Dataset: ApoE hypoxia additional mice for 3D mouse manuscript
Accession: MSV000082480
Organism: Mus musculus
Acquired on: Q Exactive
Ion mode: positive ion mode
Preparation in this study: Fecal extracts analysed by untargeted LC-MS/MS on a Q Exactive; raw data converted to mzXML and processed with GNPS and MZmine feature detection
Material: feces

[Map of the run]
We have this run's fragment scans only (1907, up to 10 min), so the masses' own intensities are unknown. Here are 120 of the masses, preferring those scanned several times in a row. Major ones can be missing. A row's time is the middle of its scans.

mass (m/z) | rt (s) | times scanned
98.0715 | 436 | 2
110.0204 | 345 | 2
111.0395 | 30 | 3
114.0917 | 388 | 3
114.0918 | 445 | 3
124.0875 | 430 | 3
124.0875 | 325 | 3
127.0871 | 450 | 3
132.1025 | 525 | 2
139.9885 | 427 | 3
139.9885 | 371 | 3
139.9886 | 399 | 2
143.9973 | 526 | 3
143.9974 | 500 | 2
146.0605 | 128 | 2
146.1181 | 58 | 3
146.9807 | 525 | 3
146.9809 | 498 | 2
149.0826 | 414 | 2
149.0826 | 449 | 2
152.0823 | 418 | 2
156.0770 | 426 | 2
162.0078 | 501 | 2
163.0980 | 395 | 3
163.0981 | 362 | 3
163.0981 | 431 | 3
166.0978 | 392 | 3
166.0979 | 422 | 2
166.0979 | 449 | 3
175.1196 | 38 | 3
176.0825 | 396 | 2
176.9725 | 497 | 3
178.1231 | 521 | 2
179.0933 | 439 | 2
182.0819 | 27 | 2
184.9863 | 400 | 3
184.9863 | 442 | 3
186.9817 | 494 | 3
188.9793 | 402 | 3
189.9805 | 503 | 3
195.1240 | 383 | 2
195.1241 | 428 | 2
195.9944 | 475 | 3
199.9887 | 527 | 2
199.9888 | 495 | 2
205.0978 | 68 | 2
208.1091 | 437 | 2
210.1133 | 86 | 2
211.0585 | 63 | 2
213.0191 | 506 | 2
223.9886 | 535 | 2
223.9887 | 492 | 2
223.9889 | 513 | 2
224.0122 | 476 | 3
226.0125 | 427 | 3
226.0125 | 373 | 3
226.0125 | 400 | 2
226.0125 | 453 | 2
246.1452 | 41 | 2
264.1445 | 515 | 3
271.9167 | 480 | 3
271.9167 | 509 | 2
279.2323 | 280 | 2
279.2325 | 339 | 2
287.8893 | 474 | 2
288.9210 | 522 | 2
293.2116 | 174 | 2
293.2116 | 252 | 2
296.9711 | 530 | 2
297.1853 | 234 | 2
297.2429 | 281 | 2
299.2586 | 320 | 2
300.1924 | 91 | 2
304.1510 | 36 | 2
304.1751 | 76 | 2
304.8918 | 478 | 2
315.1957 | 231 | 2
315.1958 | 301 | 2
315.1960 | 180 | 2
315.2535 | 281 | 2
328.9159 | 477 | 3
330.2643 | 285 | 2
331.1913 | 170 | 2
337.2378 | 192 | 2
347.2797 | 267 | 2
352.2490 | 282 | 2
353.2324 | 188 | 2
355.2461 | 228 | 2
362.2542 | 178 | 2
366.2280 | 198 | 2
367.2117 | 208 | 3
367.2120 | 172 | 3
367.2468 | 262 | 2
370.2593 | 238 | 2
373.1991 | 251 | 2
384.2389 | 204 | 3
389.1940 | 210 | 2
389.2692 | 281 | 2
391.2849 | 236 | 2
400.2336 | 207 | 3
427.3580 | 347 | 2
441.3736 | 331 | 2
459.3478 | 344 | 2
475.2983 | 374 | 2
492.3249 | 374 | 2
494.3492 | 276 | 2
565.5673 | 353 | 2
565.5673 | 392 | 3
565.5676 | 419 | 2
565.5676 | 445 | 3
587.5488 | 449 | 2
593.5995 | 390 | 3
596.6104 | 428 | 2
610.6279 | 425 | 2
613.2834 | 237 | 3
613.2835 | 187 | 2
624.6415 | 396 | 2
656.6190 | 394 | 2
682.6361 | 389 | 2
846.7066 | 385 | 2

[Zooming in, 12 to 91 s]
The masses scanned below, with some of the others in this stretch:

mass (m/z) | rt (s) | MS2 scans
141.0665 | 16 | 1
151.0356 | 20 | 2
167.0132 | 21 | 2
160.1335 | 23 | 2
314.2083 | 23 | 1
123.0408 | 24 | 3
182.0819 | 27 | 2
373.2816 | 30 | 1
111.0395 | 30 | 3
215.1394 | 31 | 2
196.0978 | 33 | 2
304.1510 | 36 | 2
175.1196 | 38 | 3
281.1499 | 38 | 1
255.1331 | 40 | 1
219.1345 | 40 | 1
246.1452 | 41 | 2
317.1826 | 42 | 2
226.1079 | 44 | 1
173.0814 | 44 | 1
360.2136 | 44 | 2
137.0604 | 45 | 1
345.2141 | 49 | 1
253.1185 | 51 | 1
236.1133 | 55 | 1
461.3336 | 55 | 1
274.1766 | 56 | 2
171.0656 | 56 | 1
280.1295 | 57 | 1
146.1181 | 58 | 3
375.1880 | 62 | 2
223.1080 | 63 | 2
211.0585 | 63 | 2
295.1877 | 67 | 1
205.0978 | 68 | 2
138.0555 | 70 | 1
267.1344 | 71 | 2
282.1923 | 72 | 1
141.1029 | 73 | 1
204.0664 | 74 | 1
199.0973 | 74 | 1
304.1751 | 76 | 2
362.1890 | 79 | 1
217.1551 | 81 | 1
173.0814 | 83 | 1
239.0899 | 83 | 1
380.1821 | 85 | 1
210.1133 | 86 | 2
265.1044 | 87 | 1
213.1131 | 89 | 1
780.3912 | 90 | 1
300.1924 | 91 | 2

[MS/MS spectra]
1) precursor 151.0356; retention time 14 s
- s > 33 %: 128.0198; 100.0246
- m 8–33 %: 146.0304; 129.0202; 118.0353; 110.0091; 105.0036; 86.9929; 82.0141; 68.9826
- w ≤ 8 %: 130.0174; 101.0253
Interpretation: Probably not a sample metabolite as such: magnesium adduct ion, MgC5H7N2O2+.

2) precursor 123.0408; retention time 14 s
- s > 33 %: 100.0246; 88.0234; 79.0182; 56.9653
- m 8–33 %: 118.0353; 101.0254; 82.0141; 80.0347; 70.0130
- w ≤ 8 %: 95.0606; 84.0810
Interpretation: Probably not a sample metabolite as such: magnesium adduct ion, MgC4H7N2O+. A better scan would help confirm this.

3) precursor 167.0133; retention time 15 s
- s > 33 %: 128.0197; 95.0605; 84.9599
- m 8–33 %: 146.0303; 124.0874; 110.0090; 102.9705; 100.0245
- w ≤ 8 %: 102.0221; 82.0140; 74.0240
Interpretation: Probably not a sample metabolite as such: calcium adduct ion, CaC5H7N2O2+. A better scan would help confirm this.

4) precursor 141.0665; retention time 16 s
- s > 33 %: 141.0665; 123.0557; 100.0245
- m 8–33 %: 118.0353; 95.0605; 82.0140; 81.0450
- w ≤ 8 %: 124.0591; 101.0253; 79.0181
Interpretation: [M+H]+ of C6H8N2O2, probably imidazole propionate, O=C(O)CCc1c[nH]cn1. Likely class: Azoles.
Peak formulas, by exact mass: m/z 79.0181 C5H3O+ (loss of CH6N2O); m/z 81.0450 C4H5N2+ (loss of C2H4O2); m/z 95.0605 C5H7N2+ (loss of CH2O2); m/z 123.0557 C6H7N2O+ (loss of H2O); m/z 141.0665 C6H9N2O2+ (precursor)
Candidates for C6H8N2O2 [M+H]+, with the chance of each: imidazole propionate, O=C(O)CCc1c[nH]cn1 0.75; 2-(1,2-dihydropyrazin-2-yl)acetic acid, O=C(O)CC1C=NC=CN1 0.09; something else 0.16

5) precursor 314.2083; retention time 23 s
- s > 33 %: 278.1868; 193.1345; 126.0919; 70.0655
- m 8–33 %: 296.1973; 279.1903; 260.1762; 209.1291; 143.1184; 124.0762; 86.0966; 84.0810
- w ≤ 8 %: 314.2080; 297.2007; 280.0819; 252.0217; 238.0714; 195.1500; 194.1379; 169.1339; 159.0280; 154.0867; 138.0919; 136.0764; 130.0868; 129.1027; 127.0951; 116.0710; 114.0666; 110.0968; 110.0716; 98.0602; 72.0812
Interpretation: Best ion formula, uncertain: C15H28N3O4+.
Peak formulas, by exact mass: m/z 70.0655 C4H8N+; m/z 72.0812 C4H10N+; m/z 84.0810 C5H10N+; m/z 86.0966 C5H12N+; m/z 98.0602 C5H8NO+; m/z 110.0716 C5H8N3+; m/z 110.0968 C7H12N+; m/z 114.0666 C4H8N3O+; m/z 116.0710 C5H10NO2+; m/z 124.0762 C7H10NO+; m/z 126.0919 C7H12NO+; m/z 129.1027 C6H13N2O+; m/z 130.0868 C6H12NO2+; m/z 136.0764 C8H10NO+; m/z 138.0919 C8H12NO+; m/z 143.1184 C7H15N2O+; m/z 154.0867 C8H12NO2+; m/z 169.1339 C9H17N2O+; m/z 193.1345 C11H17N2O+; m/z 195.1500 C11H19N2O+; m/z 209.1291 C11H17N2O2+; m/z 260.1762 C15H22N3O+ (loss of 3 H2O); m/z 278.1868 C15H24N3O2+ (loss of 2 H2O); m/z 296.1973 C15H26N3O3+ (loss of H2O); m/z 314.2080 C15H28N3O4+ (precursor)

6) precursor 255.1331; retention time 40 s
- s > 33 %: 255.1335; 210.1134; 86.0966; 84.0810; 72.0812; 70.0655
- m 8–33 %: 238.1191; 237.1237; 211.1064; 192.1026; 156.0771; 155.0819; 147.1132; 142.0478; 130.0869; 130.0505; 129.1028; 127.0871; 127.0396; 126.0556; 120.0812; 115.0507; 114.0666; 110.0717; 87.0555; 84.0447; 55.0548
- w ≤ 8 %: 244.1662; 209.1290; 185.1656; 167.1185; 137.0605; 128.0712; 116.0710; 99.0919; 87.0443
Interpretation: Best ion formula, uncertain: C10H20N2NaO4+. A better scan would help confirm this.
Peak formulas, by exact mass: m/z 55.0548 C4H7+; m/z 70.0655 C4H8N+; m/z 72.0812 C4H10N+; m/z 84.0447 C4H6NO+; m/z 84.0810 C5H10N+; m/z 86.0966 C5H12N+; m/z 87.0443 C4H7O2+; m/z 87.0555 C3H7N2O+; m/z 99.0919 C5H11N2+; m/z 115.0507 C4H7N2O2+; m/z 116.0710 C5H10NO2+; m/z 120.0812 C8H10N+; m/z 126.0556 C6H8NO2+; m/z 127.0396 C6H7O3+; m/z 127.0871 C6H11N2O+; m/z 128.0712 C6H10NO2+; m/z 129.1028 C6H13N2O+; m/z 130.0505 C5H8NO3+; m/z 130.0869 C6H12NO2+; m/z 137.0605 C8H9O2+; m/z 142.0478 C4H9NNaO3+; m/z 147.1132 C6H15N2O2+; m/z 155.0819 C7H11N2O2+; m/z 167.1185 C9H15N2O+; m/z 211.1064 C8H16N2NaO3+ (loss of C2H4O); m/z 255.1335 C10H20N2NaO4+ (precursor)

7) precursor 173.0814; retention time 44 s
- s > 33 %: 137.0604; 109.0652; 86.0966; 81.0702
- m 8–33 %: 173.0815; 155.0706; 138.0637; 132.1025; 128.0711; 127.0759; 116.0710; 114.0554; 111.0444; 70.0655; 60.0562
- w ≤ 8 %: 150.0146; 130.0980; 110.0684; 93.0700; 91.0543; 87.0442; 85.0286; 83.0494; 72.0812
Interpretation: Losses from the precursor: H2O to 155.0706, 2 H2O to 137.0604, CH2O2 to 127.0759, CH2O2 + H2O to 109.0652. Low-mass fragments fit 155.0706 C8H11O3+, 128.0711 C6H10NO2+, 127.0759 C7H11O2+, 116.0710 C5H10NO2+, 114.0554 C5H8NO2+, 111.0444 C6H7O2+, 109.0652 C7H9O+, 93.0700 C7H9+, 85.0286 C4H5O2+, 81.0702 C6H9+, 70.0655 C4H8N+.

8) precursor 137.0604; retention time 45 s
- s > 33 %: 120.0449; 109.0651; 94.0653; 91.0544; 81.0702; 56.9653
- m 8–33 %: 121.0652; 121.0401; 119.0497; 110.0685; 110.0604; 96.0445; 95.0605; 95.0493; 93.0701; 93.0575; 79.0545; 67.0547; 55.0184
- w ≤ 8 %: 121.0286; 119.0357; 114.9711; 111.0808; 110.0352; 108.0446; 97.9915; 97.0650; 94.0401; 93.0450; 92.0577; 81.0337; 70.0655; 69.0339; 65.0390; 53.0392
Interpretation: Composition C8H9O2+; not identified further.

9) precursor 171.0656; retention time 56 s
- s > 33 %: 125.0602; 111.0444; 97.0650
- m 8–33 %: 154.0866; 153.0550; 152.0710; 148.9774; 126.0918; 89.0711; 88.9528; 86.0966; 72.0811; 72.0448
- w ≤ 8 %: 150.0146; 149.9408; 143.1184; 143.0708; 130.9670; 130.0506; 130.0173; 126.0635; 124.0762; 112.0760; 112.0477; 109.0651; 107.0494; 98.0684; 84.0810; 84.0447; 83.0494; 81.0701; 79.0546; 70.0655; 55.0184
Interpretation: Losses from the precursor: H2O to 153.0550, CH2O2 to 125.0602, C2H4O2 to 111.0444, C2H2O3 to 97.0650. Low-mass fragments fit 153.0550 C8H9O3+, 143.0708 C7H11O3+, 130.0506 C5H8NO3+, 125.0602 C7H9O2+, 111.0444 C6H7O2+, 97.0650 C6H9O+, 89.0711 C3H9N2O+, 83.0494 C5H7O+, 79.0546 C6H7+, 55.0184 C3H3O+.

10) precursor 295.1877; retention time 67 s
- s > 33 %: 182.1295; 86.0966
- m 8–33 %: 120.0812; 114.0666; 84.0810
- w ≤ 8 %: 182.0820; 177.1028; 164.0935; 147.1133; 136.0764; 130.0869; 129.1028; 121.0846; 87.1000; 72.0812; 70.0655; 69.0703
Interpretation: Low-mass fragments fit 130.0869 C6H12NO2+, 129.1028 C6H13N2O+, 114.0666 C4H8N3O+, 86.0966 C5H12N+, 84.0810 C5H10N+, 72.0812 C4H10N+, 70.0655 C4H8N+, 69.0703 C5H9+.

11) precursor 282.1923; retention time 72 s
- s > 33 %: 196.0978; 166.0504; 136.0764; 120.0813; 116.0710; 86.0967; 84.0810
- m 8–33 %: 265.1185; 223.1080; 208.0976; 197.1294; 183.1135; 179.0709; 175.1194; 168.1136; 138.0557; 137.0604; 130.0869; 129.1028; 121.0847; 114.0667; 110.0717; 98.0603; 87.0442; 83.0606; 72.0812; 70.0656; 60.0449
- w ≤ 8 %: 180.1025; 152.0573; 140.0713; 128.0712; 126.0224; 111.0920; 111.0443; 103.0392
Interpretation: Low-mass fragments fit 168.1136 C8H14N3O+, 129.1028 C6H13N2O+, 114.0667 C4H8N3O+, 111.0920 C6H11N2+, 110.0717 C5H8N3+, 86.0967 C5H12N+, 84.0810 C5H10N+, 83.0606 C4H7N2+, 72.0812 C4H10N+, 70.0656 C4H8N+, 60.0449 C2H6NO+.

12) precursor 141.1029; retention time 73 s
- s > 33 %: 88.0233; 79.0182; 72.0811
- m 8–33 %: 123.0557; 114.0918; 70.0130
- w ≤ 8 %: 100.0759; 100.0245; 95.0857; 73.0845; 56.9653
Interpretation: C7H13N2O+; most likely C7H12N2O as [M+H]+. No structure assigned. Some main peaks are unassigned, so the spectrum may be mixed.

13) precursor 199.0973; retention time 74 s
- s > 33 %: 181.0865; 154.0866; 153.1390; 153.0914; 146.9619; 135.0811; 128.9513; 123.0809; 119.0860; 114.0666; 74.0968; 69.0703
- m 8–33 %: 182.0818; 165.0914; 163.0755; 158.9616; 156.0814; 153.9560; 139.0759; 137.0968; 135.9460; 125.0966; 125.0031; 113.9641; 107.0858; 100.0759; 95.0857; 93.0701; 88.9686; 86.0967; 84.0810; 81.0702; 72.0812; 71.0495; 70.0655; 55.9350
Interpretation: Losses from the precursor: H2O to 181.0865, 2 H2O to 163.0755, CH2O2 to 153.0914, CH2O2 + H2O to 135.0811. Low-mass fragments fit 156.0814 C11H10N+, 154.0866 C8H12NO2+, 139.0759 C8H11O2+, 137.0968 C9H13O+, 135.0811 C9H11O+, 125.0966 C8H13O+, 123.0809 C8H11O+, 119.0860 C9H11+, 107.0858 C8H11+, 95.0857 C7H11+, 93.0701 C7H9+, 81.0702 C6H9+, 71.0495 C4H7O+, 70.0655 C4H8N+, 69.0703 C5H9+.

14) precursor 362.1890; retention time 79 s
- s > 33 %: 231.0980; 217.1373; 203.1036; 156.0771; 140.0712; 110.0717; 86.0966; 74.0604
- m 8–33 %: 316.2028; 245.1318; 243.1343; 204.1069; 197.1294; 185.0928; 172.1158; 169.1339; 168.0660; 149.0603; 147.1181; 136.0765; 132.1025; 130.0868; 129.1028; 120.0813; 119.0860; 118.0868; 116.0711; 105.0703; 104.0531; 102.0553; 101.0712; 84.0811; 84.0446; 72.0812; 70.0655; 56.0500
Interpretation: Low-mass fragments fit 169.1339 C9H17N2O+, 156.0771 C6H10N3O2+, 140.0712 C7H10NO2+, 136.0765 C8H10NO+, 132.1025 C6H14NO2+, 130.0868 C6H12NO2+, 129.1028 C6H13N2O+, 120.0813 C8H10N+, 119.0860 C9H11+, 118.0868 C5H12NO2+, 116.0711 C5H10NO2+, 110.0717 C5H8N3+, 105.0703 C8H9+, 102.0553 C4H8NO2+, 101.0712 C4H9N2O+, 86.0966 C5H12N+, 84.0811 C5H10N+, 84.0446 C4H6NO+, 74.0604 C3H8NO+, 72.0812 C4H10N+, 70.0655 C4H8N+, 56.0500 C3H6N+.

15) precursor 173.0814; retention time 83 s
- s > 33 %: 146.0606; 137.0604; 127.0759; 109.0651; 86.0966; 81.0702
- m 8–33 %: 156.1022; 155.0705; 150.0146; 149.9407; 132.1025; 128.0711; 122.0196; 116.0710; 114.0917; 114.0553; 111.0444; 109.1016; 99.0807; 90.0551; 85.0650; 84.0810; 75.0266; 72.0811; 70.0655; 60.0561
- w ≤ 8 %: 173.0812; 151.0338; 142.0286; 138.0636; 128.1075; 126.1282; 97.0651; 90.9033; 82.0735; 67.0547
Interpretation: Losses from the precursor: 2 H2O to 137.0604, CH2O2 to 127.0759, CH2O2 + H2O to 109.0651, C2H2O3 to 99.0807. Low-mass fragments fit 155.0705 C8H11O3+, 128.0711 C6H10NO2+, 127.0759 C7H11O2+, 116.0710 C5H10NO2+, 114.0553 C5H8NO2+, 111.0444 C6H7O2+, 109.0651 C7H9O+, 99.0807 C6H11O+, 97.0651 C6H9O+, 85.0650 C5H9O+, 81.0702 C6H9+, 70.0655 C4H8N+, 67.0547 C5H7+.

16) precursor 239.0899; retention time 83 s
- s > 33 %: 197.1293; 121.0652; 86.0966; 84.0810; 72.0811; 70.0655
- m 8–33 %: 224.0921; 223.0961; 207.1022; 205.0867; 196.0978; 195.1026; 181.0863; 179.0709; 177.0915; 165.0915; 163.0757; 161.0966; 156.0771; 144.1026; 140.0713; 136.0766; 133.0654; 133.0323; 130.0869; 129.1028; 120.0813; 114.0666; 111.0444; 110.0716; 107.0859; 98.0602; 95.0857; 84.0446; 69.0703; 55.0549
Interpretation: Low-mass fragments fit 156.0771 C6H10N3O2+, 136.0766 C8H10NO+, 130.0869 C6H12NO2+, 129.1028 C6H13N2O+, 121.0652 C8H9O+, 120.0813 C8H10N+, 114.0666 C4H8N3O+, 111.0444 C6H7O2+, 110.0716 C5H8N3+, 107.0859 C8H11+, 98.0602 C5H8NO+, 95.0857 C7H11+, 86.0966 C5H12N+, 84.0810 C5H10N+, 84.0446 C4H6NO+, 72.0811 C4H10N+, 70.0655 C4H8N+, 69.0703 C5H9+, 55.0549 C4H7+.

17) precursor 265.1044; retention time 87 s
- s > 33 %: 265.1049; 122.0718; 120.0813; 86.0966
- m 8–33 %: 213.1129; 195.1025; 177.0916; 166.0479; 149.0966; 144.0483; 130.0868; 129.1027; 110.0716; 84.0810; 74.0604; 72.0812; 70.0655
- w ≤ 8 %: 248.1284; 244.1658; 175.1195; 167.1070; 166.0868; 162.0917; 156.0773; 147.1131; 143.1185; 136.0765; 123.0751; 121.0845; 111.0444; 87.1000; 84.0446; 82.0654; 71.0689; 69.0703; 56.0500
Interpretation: Low-mass fragments fit 149.0966 C10H13O+, 147.1131 C6H15N2O2+, 130.0868 C6H12NO2+, 129.1027 C6H13N2O+, 122.0718 C6H8N3+, 111.0444 C6H7O2+, 110.0716 C5H8N3+, 86.0966 C5H12N+, 84.0810 C5H10N+, 84.0446 C4H6NO+, 82.0654 C5H8N+, 74.0604 C3H8NO+, 72.0812 C4H10N+, 70.0655 C4H8N+.

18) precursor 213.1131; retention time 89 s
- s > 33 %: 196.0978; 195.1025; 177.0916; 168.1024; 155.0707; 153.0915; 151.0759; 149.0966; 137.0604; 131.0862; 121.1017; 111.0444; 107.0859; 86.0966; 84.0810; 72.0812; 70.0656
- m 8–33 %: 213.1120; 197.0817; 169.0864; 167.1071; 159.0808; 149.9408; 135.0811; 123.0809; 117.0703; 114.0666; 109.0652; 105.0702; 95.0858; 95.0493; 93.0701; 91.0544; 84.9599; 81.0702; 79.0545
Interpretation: Losses from the precursor: H2O to 195.1025, 2 H2O to 177.0916, C2H4O2 to 153.0915, CH2O2 + H2O to 149.0966. Low-mass fragments fit 155.0707 C8H11O3+, 151.0759 C9H11O2+, 149.0966 C10H13O+, 137.0604 C8H9O2+, 135.0811 C9H11O+, 123.0809 C8H11O+, 111.0444 C6H7O2+, 109.0652 C7H9O+, 107.0859 C8H11+, 105.0702 C8H9+, 95.0858 C7H11+, 95.0493 C6H7O+, 93.0701 C7H9+, 91.0544 C7H7+, 84.0810 C5H10N+, 81.0702 C6H9+, 79.0545 C6H7+, 72.0812 C4H10N+, 70.0656 C4H8N+.

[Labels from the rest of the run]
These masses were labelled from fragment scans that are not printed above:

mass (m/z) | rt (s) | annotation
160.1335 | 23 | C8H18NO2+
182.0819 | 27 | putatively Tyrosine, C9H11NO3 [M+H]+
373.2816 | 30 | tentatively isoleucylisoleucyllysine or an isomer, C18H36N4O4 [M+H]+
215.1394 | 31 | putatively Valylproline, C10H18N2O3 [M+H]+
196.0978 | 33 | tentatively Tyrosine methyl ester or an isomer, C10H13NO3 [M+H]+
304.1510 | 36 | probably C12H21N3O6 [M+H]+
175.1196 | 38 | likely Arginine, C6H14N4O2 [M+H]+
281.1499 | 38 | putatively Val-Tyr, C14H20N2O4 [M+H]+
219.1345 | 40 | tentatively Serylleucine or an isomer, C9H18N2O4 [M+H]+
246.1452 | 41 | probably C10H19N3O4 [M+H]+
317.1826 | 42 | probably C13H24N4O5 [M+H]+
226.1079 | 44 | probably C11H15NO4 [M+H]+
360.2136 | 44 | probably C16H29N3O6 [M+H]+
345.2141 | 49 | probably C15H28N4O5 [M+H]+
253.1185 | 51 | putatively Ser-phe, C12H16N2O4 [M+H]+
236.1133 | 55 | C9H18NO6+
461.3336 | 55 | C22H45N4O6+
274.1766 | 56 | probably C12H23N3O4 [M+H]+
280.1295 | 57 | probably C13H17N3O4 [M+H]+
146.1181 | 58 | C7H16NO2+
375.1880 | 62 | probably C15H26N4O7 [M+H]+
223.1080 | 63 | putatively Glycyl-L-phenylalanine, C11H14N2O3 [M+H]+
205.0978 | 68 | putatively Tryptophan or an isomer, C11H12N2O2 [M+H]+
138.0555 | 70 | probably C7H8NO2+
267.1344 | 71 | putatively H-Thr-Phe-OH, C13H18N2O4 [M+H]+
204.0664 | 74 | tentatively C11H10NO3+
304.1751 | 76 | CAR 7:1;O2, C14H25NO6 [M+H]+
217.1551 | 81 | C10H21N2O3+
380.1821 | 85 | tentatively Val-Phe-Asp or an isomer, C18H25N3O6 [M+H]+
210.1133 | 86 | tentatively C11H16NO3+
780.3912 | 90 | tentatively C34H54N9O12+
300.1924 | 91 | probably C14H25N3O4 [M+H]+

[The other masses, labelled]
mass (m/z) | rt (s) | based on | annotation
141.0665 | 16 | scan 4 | likely imidazole propionate, C6H8N2O2 [M+H]+
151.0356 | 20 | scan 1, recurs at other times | probably a magnesium adduct ion (perhaps background, or a peak's tail)
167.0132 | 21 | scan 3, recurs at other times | probably a calcium adduct ion (perhaps background, or a peak's tail)
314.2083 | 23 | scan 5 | tentatively C15H28N3O4+
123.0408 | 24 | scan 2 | probably a magnesium adduct ion
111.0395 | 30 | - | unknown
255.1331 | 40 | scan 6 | tentatively C10H20N2NaO4+
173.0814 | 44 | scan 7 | unknown
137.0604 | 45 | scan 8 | probably C8H9O2+
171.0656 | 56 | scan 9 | unknown
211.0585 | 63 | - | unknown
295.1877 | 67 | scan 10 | unknown
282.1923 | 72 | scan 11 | unknown
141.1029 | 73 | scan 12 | probably C7H12N2O [M+H]+ (the spectrum may be mixed)
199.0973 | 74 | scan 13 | unknown
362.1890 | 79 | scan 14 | unknown
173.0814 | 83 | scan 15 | unknown
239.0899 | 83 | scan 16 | unknown
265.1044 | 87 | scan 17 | unknown
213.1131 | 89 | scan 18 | unknown